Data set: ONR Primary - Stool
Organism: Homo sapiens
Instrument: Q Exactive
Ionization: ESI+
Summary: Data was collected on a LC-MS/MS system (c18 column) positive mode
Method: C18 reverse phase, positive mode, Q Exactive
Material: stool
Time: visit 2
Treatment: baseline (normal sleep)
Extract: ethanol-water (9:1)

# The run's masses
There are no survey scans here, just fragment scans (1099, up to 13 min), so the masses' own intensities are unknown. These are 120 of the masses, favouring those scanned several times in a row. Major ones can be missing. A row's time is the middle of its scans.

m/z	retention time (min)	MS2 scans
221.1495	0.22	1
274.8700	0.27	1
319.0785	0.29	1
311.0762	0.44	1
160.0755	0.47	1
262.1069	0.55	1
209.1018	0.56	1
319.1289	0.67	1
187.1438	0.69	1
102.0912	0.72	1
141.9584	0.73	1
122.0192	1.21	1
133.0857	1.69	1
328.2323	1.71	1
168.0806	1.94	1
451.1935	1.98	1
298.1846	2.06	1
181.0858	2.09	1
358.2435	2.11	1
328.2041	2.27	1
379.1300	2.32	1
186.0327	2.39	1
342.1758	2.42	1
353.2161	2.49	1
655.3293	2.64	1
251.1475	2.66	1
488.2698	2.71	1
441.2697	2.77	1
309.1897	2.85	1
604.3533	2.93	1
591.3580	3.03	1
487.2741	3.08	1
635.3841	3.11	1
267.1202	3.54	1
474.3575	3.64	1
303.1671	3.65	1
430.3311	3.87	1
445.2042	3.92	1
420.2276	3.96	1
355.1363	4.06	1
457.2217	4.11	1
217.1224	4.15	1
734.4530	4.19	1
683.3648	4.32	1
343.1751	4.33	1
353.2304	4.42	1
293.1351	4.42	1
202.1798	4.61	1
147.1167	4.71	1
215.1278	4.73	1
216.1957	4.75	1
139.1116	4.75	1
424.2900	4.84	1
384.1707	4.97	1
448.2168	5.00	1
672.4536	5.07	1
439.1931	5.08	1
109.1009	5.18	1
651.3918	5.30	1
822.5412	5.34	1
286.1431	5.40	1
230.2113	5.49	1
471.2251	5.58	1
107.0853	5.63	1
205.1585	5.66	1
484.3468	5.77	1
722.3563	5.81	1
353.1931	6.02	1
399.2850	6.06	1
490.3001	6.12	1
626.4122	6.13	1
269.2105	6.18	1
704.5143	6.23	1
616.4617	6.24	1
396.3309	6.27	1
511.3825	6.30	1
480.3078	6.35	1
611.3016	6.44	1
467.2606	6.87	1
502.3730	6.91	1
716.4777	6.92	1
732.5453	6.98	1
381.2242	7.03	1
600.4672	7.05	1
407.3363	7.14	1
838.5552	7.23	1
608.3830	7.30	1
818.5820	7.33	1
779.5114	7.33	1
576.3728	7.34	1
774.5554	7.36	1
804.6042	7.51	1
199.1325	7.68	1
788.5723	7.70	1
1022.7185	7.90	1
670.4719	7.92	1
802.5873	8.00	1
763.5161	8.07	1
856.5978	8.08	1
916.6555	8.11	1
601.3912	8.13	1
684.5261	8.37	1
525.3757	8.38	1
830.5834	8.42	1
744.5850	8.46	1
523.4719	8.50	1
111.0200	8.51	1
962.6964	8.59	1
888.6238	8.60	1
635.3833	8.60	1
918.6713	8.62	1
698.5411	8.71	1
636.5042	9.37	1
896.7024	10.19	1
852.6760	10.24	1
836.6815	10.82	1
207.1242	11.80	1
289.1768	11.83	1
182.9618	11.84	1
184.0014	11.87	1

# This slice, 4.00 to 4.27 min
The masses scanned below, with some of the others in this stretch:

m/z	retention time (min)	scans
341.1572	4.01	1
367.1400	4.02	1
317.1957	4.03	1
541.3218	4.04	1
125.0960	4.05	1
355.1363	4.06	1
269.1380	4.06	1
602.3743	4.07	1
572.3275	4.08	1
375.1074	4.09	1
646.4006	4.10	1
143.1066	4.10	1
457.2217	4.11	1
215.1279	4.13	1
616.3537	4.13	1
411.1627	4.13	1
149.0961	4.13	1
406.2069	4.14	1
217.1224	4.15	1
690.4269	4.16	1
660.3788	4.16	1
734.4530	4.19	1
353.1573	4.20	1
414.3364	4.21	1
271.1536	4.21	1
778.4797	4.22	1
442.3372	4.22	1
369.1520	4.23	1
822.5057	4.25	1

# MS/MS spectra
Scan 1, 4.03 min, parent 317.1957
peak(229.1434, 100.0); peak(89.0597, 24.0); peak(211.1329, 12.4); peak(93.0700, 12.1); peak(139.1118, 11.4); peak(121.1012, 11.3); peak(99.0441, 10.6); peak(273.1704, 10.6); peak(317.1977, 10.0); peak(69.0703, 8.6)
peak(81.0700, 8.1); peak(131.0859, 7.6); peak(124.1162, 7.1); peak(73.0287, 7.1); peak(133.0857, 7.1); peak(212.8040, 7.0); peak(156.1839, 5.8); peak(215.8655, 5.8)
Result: Ranked ion formulas (unconfirmed): C16H29O6+, score 0.86. The first would be C16H28O6 as [M+H]+. Under C16H29O6+: fragment formulas: 273.1704 C14H25O5+, 229.1434 C12H21O4+, 211.1329 C12H19O3+, 139.1118 C9H15O+, 131.0859 C10H11+, 121.1012 C9H13+, 99.0441 C5H7O2+, 93.0700 C7H9+, 89.0597 C4H9O2+, 81.0700 C6H9+, 73.0287 C3H5O2+, 69.0703 C5H9+. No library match.

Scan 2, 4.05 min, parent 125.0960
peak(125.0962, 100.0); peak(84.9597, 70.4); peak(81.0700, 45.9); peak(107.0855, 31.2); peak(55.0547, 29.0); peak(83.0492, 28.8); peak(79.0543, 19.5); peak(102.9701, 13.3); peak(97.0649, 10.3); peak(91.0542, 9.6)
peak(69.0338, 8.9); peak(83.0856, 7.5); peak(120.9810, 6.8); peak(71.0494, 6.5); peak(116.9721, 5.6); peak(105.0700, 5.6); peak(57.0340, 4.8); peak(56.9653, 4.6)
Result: Best ion formula, uncertain: C8H13O+. Possibly formed in the source. Estimated probability 0.89.
Peak assignments: 55.0547: C4H7+ (loss of C4H6O); 57.0340: C3H5O+ (loss of C5H8); 69.0338: C4H5O+ (loss of C4H8); 71.0494: C4H7O+ (loss of C4H6); 79.0543: C6H7+ (loss of C2H6O); 81.0700: C6H9+ (loss of C2H4O); 83.0492: C5H7O+ (loss of C3H6); 83.0856: C6H11+ (loss of C2H2O); 91.0542: C7H7+; 97.0649: C6H9O+ (loss of C2H4); 107.0855: C8H11+ (loss of H2O); 125.0962: C8H13O+ precursor

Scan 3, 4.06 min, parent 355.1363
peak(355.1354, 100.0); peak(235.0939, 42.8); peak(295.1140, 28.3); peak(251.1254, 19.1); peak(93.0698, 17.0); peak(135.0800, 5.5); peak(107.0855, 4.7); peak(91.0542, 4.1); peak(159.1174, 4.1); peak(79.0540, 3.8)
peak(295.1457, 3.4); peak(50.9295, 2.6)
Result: Likely formula C15H24O8 ([M+Na]+, ion C15H24NaO8+). Estimated probability 0.72.
Peak assignments: 79.0540: C6H7+; 91.0542: C7H7+; 93.0698: C7H9+; 107.0855: C8H11+; 135.0800: C9H11O+; 159.1174: C12H15+; 235.0939: C11H16NaO4+; 251.1254: C12H20NaO4+; 295.1140: C13H20NaO6+ (loss of C2H4O2); 355.1354: C15H24NaO8+ precursor

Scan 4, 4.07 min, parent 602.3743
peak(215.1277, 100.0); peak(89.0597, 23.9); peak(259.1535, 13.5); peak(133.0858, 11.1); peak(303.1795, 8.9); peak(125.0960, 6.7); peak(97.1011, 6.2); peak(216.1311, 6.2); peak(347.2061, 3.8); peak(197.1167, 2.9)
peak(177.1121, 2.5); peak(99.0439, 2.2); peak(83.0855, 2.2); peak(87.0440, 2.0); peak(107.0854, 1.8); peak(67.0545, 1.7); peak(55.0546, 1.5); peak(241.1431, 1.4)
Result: Likely formula C27H52O13 ([M+NH4]+, ion C27H56NO13+). Estimated probability 0.98.
Possible structures for C27H52O13 [M+NH4]+ (probability): O=C(O)CCCCCCCC(=O)OCCOCCOCCOCCOCCOCCOCCOCCOCCO (in silico): 15%; O=C(CCCCCCCC(=O)OCCOCCOCCOCCOCCO)OCCOCCOCCOCCO (in silico): 7%; none of these: 78%
Peak assignments: 89.0597: C4H9O2+; 97.1011: C7H13+; 125.0960: C8H13O+; 215.1277: C11H19O4+; 259.1535: C13H23O5+; 303.1795: C15H27O6+

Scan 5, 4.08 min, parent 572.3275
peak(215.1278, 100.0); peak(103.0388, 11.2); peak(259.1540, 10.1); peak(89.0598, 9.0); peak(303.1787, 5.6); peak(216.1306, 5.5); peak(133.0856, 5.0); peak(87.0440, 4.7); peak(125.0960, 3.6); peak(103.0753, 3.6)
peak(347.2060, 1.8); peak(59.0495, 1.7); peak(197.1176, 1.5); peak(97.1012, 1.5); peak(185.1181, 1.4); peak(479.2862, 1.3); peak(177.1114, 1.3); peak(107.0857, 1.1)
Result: Likely formula C25H46O13 ([M+NH4]+, ion C25H50NO13+). Estimated probability 0.98. Likely class: Carboxylic acids and derivatives.
Possible structures for C25H46O13 [M+NH4]+ (probability): O=C(O)CCCCCCCC(=O)OCCOCCOCCOCCOCCOCCOCCOCC(=O)O (in silico): 9%; O=COCOCCOCCOCCOCCOCCOCCOCCOC(=O)CCCCCCCC(=O)O (in silico): 3%; none of these: 88%
Peak assignments: 87.0440: C4H7O2+; 89.0598: C4H9O2+; 103.0388: C4H7O3+; 215.1278: C11H19O4+; 259.1540: C13H23O5+

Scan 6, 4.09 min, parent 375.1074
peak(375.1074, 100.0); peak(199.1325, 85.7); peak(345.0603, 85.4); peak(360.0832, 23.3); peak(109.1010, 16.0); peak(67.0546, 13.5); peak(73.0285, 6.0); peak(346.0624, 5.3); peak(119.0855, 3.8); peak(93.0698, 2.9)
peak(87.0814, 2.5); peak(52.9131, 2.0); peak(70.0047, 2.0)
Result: Likely formula C19H18O8 ([M+H]+, ion C19H19O8+). Estimated probability 0.98.
Peak assignments: 67.0546: C5H7+; 73.0285: C3H5O2+; 109.1010: C8H13+; 119.0855: C9H11+; 345.0603: C17H13O8+ (loss of C2H6); 360.0832: C18H16O8+•; 375.1074: C19H19O8+ precursor

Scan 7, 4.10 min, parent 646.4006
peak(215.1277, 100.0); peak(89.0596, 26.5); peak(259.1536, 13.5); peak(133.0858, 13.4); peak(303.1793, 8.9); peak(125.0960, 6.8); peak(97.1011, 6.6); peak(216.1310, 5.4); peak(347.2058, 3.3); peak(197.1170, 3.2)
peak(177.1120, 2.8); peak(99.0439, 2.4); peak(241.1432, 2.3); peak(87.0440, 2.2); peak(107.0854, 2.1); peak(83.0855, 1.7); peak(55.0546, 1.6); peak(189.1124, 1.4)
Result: Likely formula C29H56O14 ([M+NH4]+, ion C29H60NO14+). Estimated probability 0.99.
Possible structures for C29H56O14 [M+NH4]+ (probability): O=C(O)CCCCCCCC(=O)OCCOCCOCCOCCOCCOCCOCCOCCOCCOCCO (in silico): 16%; none of these: 84%
Peak assignments: 89.0596: C4H9O2+; 97.1011: C7H13+; 125.0960: C8H13O+; 215.1277: C11H19O4+; 259.1536: C13H23O5+; 303.1793: C15H27O6+

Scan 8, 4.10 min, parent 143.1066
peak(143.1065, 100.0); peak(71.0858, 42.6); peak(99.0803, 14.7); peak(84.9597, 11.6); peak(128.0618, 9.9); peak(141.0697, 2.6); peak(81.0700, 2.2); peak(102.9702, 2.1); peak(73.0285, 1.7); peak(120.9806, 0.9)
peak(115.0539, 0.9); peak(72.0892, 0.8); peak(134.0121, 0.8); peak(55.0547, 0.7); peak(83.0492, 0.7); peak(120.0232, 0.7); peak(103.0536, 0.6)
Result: Ion formula C8H15O2+; adduct and structure open. This scan alone may not settle the call. Estimated probability 0.98.
Peak assignments: 71.0858: C5H11+ (loss of C3H4O2); 81.0700: C6H9+ (loss of C2H6O2); 99.0803: C6H11O+ (loss of C2H4O); 143.1065: C8H15O2+ precursor

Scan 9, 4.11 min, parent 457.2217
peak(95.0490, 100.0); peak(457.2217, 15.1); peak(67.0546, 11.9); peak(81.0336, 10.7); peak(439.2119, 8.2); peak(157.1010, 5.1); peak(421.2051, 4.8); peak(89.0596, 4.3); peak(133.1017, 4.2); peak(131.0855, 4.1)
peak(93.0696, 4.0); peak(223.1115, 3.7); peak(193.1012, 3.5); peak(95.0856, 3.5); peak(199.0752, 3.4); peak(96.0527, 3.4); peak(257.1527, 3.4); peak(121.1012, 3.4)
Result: Ion formula C26H33O7+; adduct and structure open. Estimated probability 1.00.
Peak assignments: 67.0546: C5H7+; 81.0336: C5H5O+; 93.0696: C7H9+; 95.0490: C6H7O+; 131.0855: C10H11+; 157.1010: C12H13+; 439.2119: C26H31O6+ (loss of H2O); 457.2217: C26H33O7+ precursor

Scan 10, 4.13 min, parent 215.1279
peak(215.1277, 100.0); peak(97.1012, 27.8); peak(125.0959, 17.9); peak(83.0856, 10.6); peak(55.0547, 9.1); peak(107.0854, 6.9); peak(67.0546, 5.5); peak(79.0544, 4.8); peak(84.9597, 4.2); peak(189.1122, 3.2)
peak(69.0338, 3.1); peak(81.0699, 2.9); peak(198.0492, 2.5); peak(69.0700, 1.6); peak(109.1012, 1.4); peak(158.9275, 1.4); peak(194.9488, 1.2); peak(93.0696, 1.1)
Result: Ion formula C11H19O4+; adduct and structure open. Estimated probability 1.00.
Peak assignments: 55.0547: C4H7+; 67.0546: C5H7+; 69.0338: C4H5O+; 69.0700: C5H9+; 79.0544: C6H7+; 81.0699: C6H9+; 83.0856: C6H11+; 93.0696: C7H9+; 97.1012: C7H13+; 107.0854: C8H11+; 109.1012: C8H13+; 125.0959: C8H13O+ (loss of C3H6O3); 189.1122: C9H17O4+ (loss of C2H2); 215.1277: C11H19O4+ precursor

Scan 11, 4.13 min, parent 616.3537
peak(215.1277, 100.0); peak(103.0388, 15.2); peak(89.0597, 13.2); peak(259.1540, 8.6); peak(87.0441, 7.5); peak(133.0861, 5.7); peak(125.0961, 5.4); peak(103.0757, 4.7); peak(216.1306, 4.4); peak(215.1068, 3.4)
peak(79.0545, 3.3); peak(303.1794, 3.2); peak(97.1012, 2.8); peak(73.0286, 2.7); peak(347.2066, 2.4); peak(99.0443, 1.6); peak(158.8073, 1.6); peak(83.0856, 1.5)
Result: Likely formula C27H50O14 ([M+NH4]+, ion C27H54NO14+). Estimated probability 0.97. Likely class: Carboxylic acids and derivatives.
Peak assignments: 87.0441: C4H7O2+; 89.0597: C4H9O2+; 103.0388: C4H7O3+; 103.0757: C5H11O2+; 125.0961: C8H13O+; 215.1277: C11H19O4+; 259.1540: C13H23O5+

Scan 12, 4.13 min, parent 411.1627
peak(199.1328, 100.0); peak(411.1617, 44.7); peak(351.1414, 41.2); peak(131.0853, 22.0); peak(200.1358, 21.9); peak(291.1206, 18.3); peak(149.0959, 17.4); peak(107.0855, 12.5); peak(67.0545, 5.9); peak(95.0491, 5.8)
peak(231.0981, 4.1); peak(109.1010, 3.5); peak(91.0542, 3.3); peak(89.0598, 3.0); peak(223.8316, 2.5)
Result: Likely formula C18H28O9 ([M+Na]+, ion C18H28NaO9+). Estimated probability 0.95.
Possible structures for C18H28O9 [M+Na]+ (probability): CC(=O)OCC(OC(C)=O)C1(C)CCC(C(C)(COC(C)=O)OC(C)=O)O1: 9%; CC(=O)OCC(C)C(OC(C)=O)C1OC(OC(C)=O)CC(OC(C)=O)C1C: 3%; none of these: 88%
Peak assignments: 67.0545: C5H7+; 95.0491: C6H7O+; 107.0855: C8H11+; 131.0853: C10H11+; 149.0959: C10H13O+; 199.1328: C11H19O3+; 231.0981: C12H16NaO3+; 291.1206: C14H20NaO5+; 351.1414: C16H24NaO7+ (loss of C2H4O2); 411.1617: C18H28NaO9+ precursor

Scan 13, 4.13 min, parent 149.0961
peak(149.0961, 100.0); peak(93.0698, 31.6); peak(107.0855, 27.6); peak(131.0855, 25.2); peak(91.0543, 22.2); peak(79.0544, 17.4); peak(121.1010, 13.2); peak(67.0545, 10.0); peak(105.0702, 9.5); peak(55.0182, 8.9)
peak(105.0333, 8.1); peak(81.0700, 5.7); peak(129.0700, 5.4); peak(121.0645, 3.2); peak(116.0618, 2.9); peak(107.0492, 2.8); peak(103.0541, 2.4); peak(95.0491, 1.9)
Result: Ion formula C10H13O+; adduct and structure open. Possibly formed in the source. Estimated probability 1.00.
Peak assignments: 55.0182: C3H3O+ (loss of C7H10); 67.0545: C5H7+ (loss of C5H6O); 79.0544: C6H7+ (loss of C4H6O); 81.0700: C6H9+ (loss of C4H4O); 91.0543: C7H7+ (loss of C3H6O); 93.0698: C7H9+ (loss of C3H4O); 95.0491: C6H7O+ (loss of C4H6); 103.0541: C8H7+ (loss of C2H6O); 105.0333: C7H5O+ (loss of C3H8); 105.0702: C8H9+ (loss of C2H4O); 107.0492: C7H7O+ (loss of C3H6); 107.0855: C8H11+ (loss of C2H2O); 121.0645: C8H9O+ (loss of C2H4); 121.1010: C9H13+ (loss of CO); 131.0855: C10H11+ (loss of H2O); 149.0961: C10H13O+ precursor

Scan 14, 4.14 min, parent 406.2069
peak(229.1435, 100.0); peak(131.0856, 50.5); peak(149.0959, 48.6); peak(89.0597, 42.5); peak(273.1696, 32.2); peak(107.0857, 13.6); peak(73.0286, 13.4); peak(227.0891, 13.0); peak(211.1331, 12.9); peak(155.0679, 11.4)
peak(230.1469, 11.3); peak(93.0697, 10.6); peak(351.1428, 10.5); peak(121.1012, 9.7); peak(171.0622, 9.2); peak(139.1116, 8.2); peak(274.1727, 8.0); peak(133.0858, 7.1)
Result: Elutes with scan 12, and together they fit one molecule, C18H28O9, as [M+Na]+ there and [M+NH4]+ here. So this ion is probably C18H32NO9+.
Peak assignments: 73.0286: C3H5O2+; 89.0597: C4H9O2+; 93.0697: C7H9+; 107.0857: C8H11+; 121.1012: C9H13+; 131.0856: C10H11+; 139.1116: C9H15O+; 149.0959: C10H13O+; 211.1331: C12H19O3+; 229.1435: C12H21O4+; 273.1696: C14H25O5+

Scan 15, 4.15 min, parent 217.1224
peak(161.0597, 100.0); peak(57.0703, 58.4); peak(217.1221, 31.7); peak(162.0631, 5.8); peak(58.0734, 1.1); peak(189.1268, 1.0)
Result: Ion formula C14H17O2+; adduct and structure open. Estimated probability 0.99.
Peak assignments: 57.0703: C4H9+; 161.0597: C10H9O2+ (loss of C4H8); 217.1221: C14H17O2+ precursor

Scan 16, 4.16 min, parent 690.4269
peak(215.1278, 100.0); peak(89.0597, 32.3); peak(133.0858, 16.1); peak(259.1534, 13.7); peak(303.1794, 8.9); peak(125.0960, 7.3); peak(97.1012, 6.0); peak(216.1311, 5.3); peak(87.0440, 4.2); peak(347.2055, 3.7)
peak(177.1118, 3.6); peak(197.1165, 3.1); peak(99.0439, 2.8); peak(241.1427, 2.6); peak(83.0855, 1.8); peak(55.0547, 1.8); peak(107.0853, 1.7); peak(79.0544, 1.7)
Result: Likely formula C31H60O15 ([M+NH4]+, ion C31H64NO15+). Estimated probability 0.97.
Possible structures for C31H60O15 [M+NH4]+ (probability): O=C(O)CCCCCCCC(=O)OCCOCCOCCOCCOCCOCCOCCOCCOCCOCCOCCO (in silico): 20%; none of these: 80%
Peak assignments: 87.0440: C4H7O2+; 89.0597: C4H9O2+; 97.1012: C7H13+; 125.0960: C8H13O+; 215.1278: C11H19O4+; 259.1534: C13H23O5+; 303.1794: C15H27O6+

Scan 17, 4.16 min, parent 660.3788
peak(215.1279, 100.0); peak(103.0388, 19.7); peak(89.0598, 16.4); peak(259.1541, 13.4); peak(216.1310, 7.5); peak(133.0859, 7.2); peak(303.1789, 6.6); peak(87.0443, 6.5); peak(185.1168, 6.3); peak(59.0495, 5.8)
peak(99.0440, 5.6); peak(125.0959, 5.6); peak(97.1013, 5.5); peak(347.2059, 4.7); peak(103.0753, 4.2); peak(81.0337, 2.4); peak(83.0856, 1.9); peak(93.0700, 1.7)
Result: Likely formula C29H54O15 ([M+NH4]+, ion C29H58NO15+). Estimated probability 0.97. Likely class: Carboxylic acids and derivatives.
Possible structures for C29H54O15 [M+NH4]+ (probability): O=C(O)CCCCCCCC(=O)OCCOCCOCCOCCOCCOCCOCCOCCOCCOCC(=O)O (in silico): 22%; none of these: 78%
Peak assignments: 59.0495: C3H7O+; 87.0443: C4H7O2+; 89.0598: C4H9O2+; 97.1013: C7H13+; 99.0440: C5H7O2+; 103.0388: C4H7O3+; 103.0753: C5H11O2+; 125.0959: C8H13O+; 185.1168: C10H17O3+; 215.1279: C11H19O4+; 259.1541: C13H23O5+; 303.1789: C15H27O6+; 347.2059: C17H31O7+

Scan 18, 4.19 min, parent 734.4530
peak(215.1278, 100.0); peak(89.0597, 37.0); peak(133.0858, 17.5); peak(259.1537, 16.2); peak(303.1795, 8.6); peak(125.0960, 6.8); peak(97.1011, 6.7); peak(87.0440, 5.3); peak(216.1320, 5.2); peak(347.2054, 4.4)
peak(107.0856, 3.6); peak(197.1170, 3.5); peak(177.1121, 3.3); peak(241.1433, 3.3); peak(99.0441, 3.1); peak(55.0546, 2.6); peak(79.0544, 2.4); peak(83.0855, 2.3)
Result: Likely formula C33H64O16 ([M+NH4]+, ion C33H68NO16+). Estimated probability 0.86.
Peak assignments: 87.0440: C4H7O2+; 89.0597: C4H9O2+; 97.1011: C7H13+; 125.0960: C8H13O+; 215.1278: C11H19O4+; 259.1537: C13H23O5+; 303.1795: C15H27O6+; 347.2054: C17H31O7+

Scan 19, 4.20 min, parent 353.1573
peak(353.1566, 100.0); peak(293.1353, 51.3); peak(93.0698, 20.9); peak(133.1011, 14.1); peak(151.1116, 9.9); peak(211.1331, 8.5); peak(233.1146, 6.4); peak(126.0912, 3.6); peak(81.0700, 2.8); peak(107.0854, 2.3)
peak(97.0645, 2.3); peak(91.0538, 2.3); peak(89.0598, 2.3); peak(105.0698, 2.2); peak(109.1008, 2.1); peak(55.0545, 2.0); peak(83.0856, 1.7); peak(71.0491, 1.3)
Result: Likely formula C16H26O7 ([M+Na]+, ion C16H26NaO7+). Estimated probability 0.94.
Peak assignments: 81.0700: C6H9+; 89.0598: C4H9O2+; 91.0538: C7H7+; 93.0698: C7H9+; 97.0645: C6H9O+; 105.0698: C8H9+; 107.0854: C8H11+; 109.1008: C8H13+; 151.1116: C10H15O+; 211.1331: C12H19O3+; 233.1146: C12H18NaO3+; 293.1353: C14H22NaO5+ (loss of C2H4O2); 353.1566: C16H26NaO7+ precursor

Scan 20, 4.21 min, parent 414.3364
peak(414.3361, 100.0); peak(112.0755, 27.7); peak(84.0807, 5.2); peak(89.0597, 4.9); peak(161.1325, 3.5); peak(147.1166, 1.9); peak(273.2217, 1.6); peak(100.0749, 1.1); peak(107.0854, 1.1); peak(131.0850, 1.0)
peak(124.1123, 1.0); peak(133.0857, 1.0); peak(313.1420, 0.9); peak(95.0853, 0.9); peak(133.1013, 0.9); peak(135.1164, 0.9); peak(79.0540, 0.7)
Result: Ion formula C27H44NO2+; adduct and structure open. Estimated probability 0.99.
Peak assignments: 84.0807: C5H10N+; 112.0755: C6H10NO+; 147.1166: C11H15+; 161.1325: C12H17+; 273.2217: C19H29O+; 414.3361: C27H44NO2+ precursor

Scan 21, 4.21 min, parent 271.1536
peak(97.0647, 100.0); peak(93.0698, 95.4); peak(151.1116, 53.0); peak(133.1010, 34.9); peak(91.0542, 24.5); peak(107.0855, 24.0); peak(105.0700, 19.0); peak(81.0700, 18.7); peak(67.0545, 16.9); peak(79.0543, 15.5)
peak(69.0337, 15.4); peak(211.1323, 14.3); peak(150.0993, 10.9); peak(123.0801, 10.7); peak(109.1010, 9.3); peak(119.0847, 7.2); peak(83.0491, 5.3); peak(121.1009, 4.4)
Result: Likely formula C14H22O5 ([M+H]+, ion C14H23O5+). Estimated probability 0.78.
Peak assignments: 67.0545: C5H7+; 69.0337: C4H5O+; 79.0543: C6H7+; 81.0700: C6H9+; 83.0491: C5H7O+; 91.0542: C7H7+; 93.0698: C7H9+; 97.0647: C6H9O+; 105.0700: C8H9+; 107.0855: C8H11+; 109.1010: C8H13+; 119.0847: C9H11+; 121.1009: C9H13+; 123.0801: C8H11O+; 151.1116: C10H15O+; 211.1323: C12H19O3+ (loss of C2H4O2)

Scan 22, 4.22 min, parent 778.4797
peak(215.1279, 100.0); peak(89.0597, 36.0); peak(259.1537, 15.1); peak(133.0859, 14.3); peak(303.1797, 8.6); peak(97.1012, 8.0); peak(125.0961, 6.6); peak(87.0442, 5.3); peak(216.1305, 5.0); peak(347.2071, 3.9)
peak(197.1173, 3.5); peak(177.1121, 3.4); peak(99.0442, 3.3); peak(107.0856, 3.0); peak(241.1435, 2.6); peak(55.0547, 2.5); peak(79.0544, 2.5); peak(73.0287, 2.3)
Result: Likely formula C35H68O17 ([M+NH4]+, ion C35H72NO17+). Estimated probability 0.98.
Possible structures for C35H68O17 [M+NH4]+ (probability): O=C(O)CCCCCCCC(=O)OCCOCCOCCOCCOCCOCCOCCOCCOCCOCCOCCOCCOCCO (in silico): 22%; none of these: 78%
Peak assignments: 87.0442: C4H7O2+; 89.0597: C4H9O2+; 97.1012: C7H13+; 125.0961: C8H13O+; 215.1279: C11H19O4+; 259.1537: C13H23O5+; 303.1797: C15H27O6+

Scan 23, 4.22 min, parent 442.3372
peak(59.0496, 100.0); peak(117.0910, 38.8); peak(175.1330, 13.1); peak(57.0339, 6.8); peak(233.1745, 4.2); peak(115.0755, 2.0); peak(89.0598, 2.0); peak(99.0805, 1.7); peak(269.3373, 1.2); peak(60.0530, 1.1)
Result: [M+NH4]+ of C21H44O8, probably PPG (7), CC(O)COC(C)COC(C)COC(C)COC(C)COC(C)COC(C)CO. Estimated probability 0.86. Likely class: Organooxygen compounds.
Possible structures for C21H44O8 [M+NH4]+ (probability): PPG (7), CC(O)COC(C)COC(C)COC(C)COC(C)COC(C)COC(C)CO: 86%; CC(O)COCC(C)OCC(C)OCC(C)OCC(C)OCC(C)OCC(C)O: 3%; none of these: 11%
Peak assignments: 57.0339: C3H5O+; 59.0496: C3H7O+; 117.0910: C6H13O2+; 175.1330: C9H19O3+; 233.1745: C12H25O4+

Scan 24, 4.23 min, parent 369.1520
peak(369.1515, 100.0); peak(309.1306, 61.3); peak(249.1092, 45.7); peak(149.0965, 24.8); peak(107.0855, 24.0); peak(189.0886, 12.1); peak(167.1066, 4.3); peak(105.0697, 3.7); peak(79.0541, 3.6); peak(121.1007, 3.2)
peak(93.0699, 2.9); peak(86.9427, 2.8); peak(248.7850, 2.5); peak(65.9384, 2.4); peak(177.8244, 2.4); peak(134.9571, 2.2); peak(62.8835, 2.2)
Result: Likely formula C16H26O8 ([M+Na]+, ion C16H26NaO8+). Estimated probability 0.93.
Peak assignments: 79.0541: C6H7+; 93.0699: C7H9+; 105.0697: C8H9+; 107.0855: C8H11+; 121.1007: C9H13+; 149.0965: C10H13O+; 167.1066: C10H15O2+; 189.0886: C10H14NaO2+; 249.1092: C12H18NaO4+; 309.1306: C14H22NaO6+ (loss of C2H4O2); 369.1515: C16H26NaO8+ precursor

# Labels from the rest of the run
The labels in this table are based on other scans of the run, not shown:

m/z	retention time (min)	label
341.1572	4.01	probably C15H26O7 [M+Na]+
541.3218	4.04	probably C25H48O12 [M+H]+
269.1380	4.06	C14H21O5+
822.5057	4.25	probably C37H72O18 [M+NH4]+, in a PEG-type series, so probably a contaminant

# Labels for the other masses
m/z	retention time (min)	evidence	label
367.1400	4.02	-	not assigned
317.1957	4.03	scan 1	not assigned
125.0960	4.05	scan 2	tentatively C8H13O+
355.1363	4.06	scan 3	probably C15H24O8 [M+Na]+
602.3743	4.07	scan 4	probably C27H52O13 [M+NH4]+, in a PEG-type series, so probably a contaminant
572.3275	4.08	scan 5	probably C25H46O13 [M+NH4]+
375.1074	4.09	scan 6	probably C19H18O8 [M+H]+
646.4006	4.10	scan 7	probably C29H56O14 [M+NH4]+, in a PEG-type series, so probably a contaminant
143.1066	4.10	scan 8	probably C8H15O2+
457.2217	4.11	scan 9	C26H33O7+
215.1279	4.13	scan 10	C11H19O4+
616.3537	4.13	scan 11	probably C27H50O14 [M+NH4]+
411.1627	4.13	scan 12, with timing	probably [M+Na]+ of the molecule that gives 406.2069 (C18H28O9)
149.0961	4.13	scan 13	C10H13O+
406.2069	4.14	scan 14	probably C18H28O9 [M+NH4]+
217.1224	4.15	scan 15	C14H17O2+
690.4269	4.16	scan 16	probably C31H60O15 [M+NH4]+, in a PEG-type series, so probably a contaminant
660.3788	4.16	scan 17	probably C29H54O15 [M+NH4]+
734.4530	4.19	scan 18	probably C33H64O16 [M+NH4]+, in a PEG-type series, so probably a contaminant
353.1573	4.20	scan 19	probably C16H26O7 [M+Na]+
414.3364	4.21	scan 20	C27H44NO2+
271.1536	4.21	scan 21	probably C14H22O5 [M+H]+
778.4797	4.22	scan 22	probably C35H68O17 [M+NH4]+, in a PEG-type series, so probably a contaminant
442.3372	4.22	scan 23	likely PPG (7), C21H44O8 [M+NH4]+, usually a lab contaminant
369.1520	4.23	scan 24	probably C16H26O8 [M+Na]+

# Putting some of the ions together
- At 4.14 min, 2 masses probably come from one molecule, C18H28O9: 406.2069 [M+NH4]+ and 411.1627 [M+Na]+.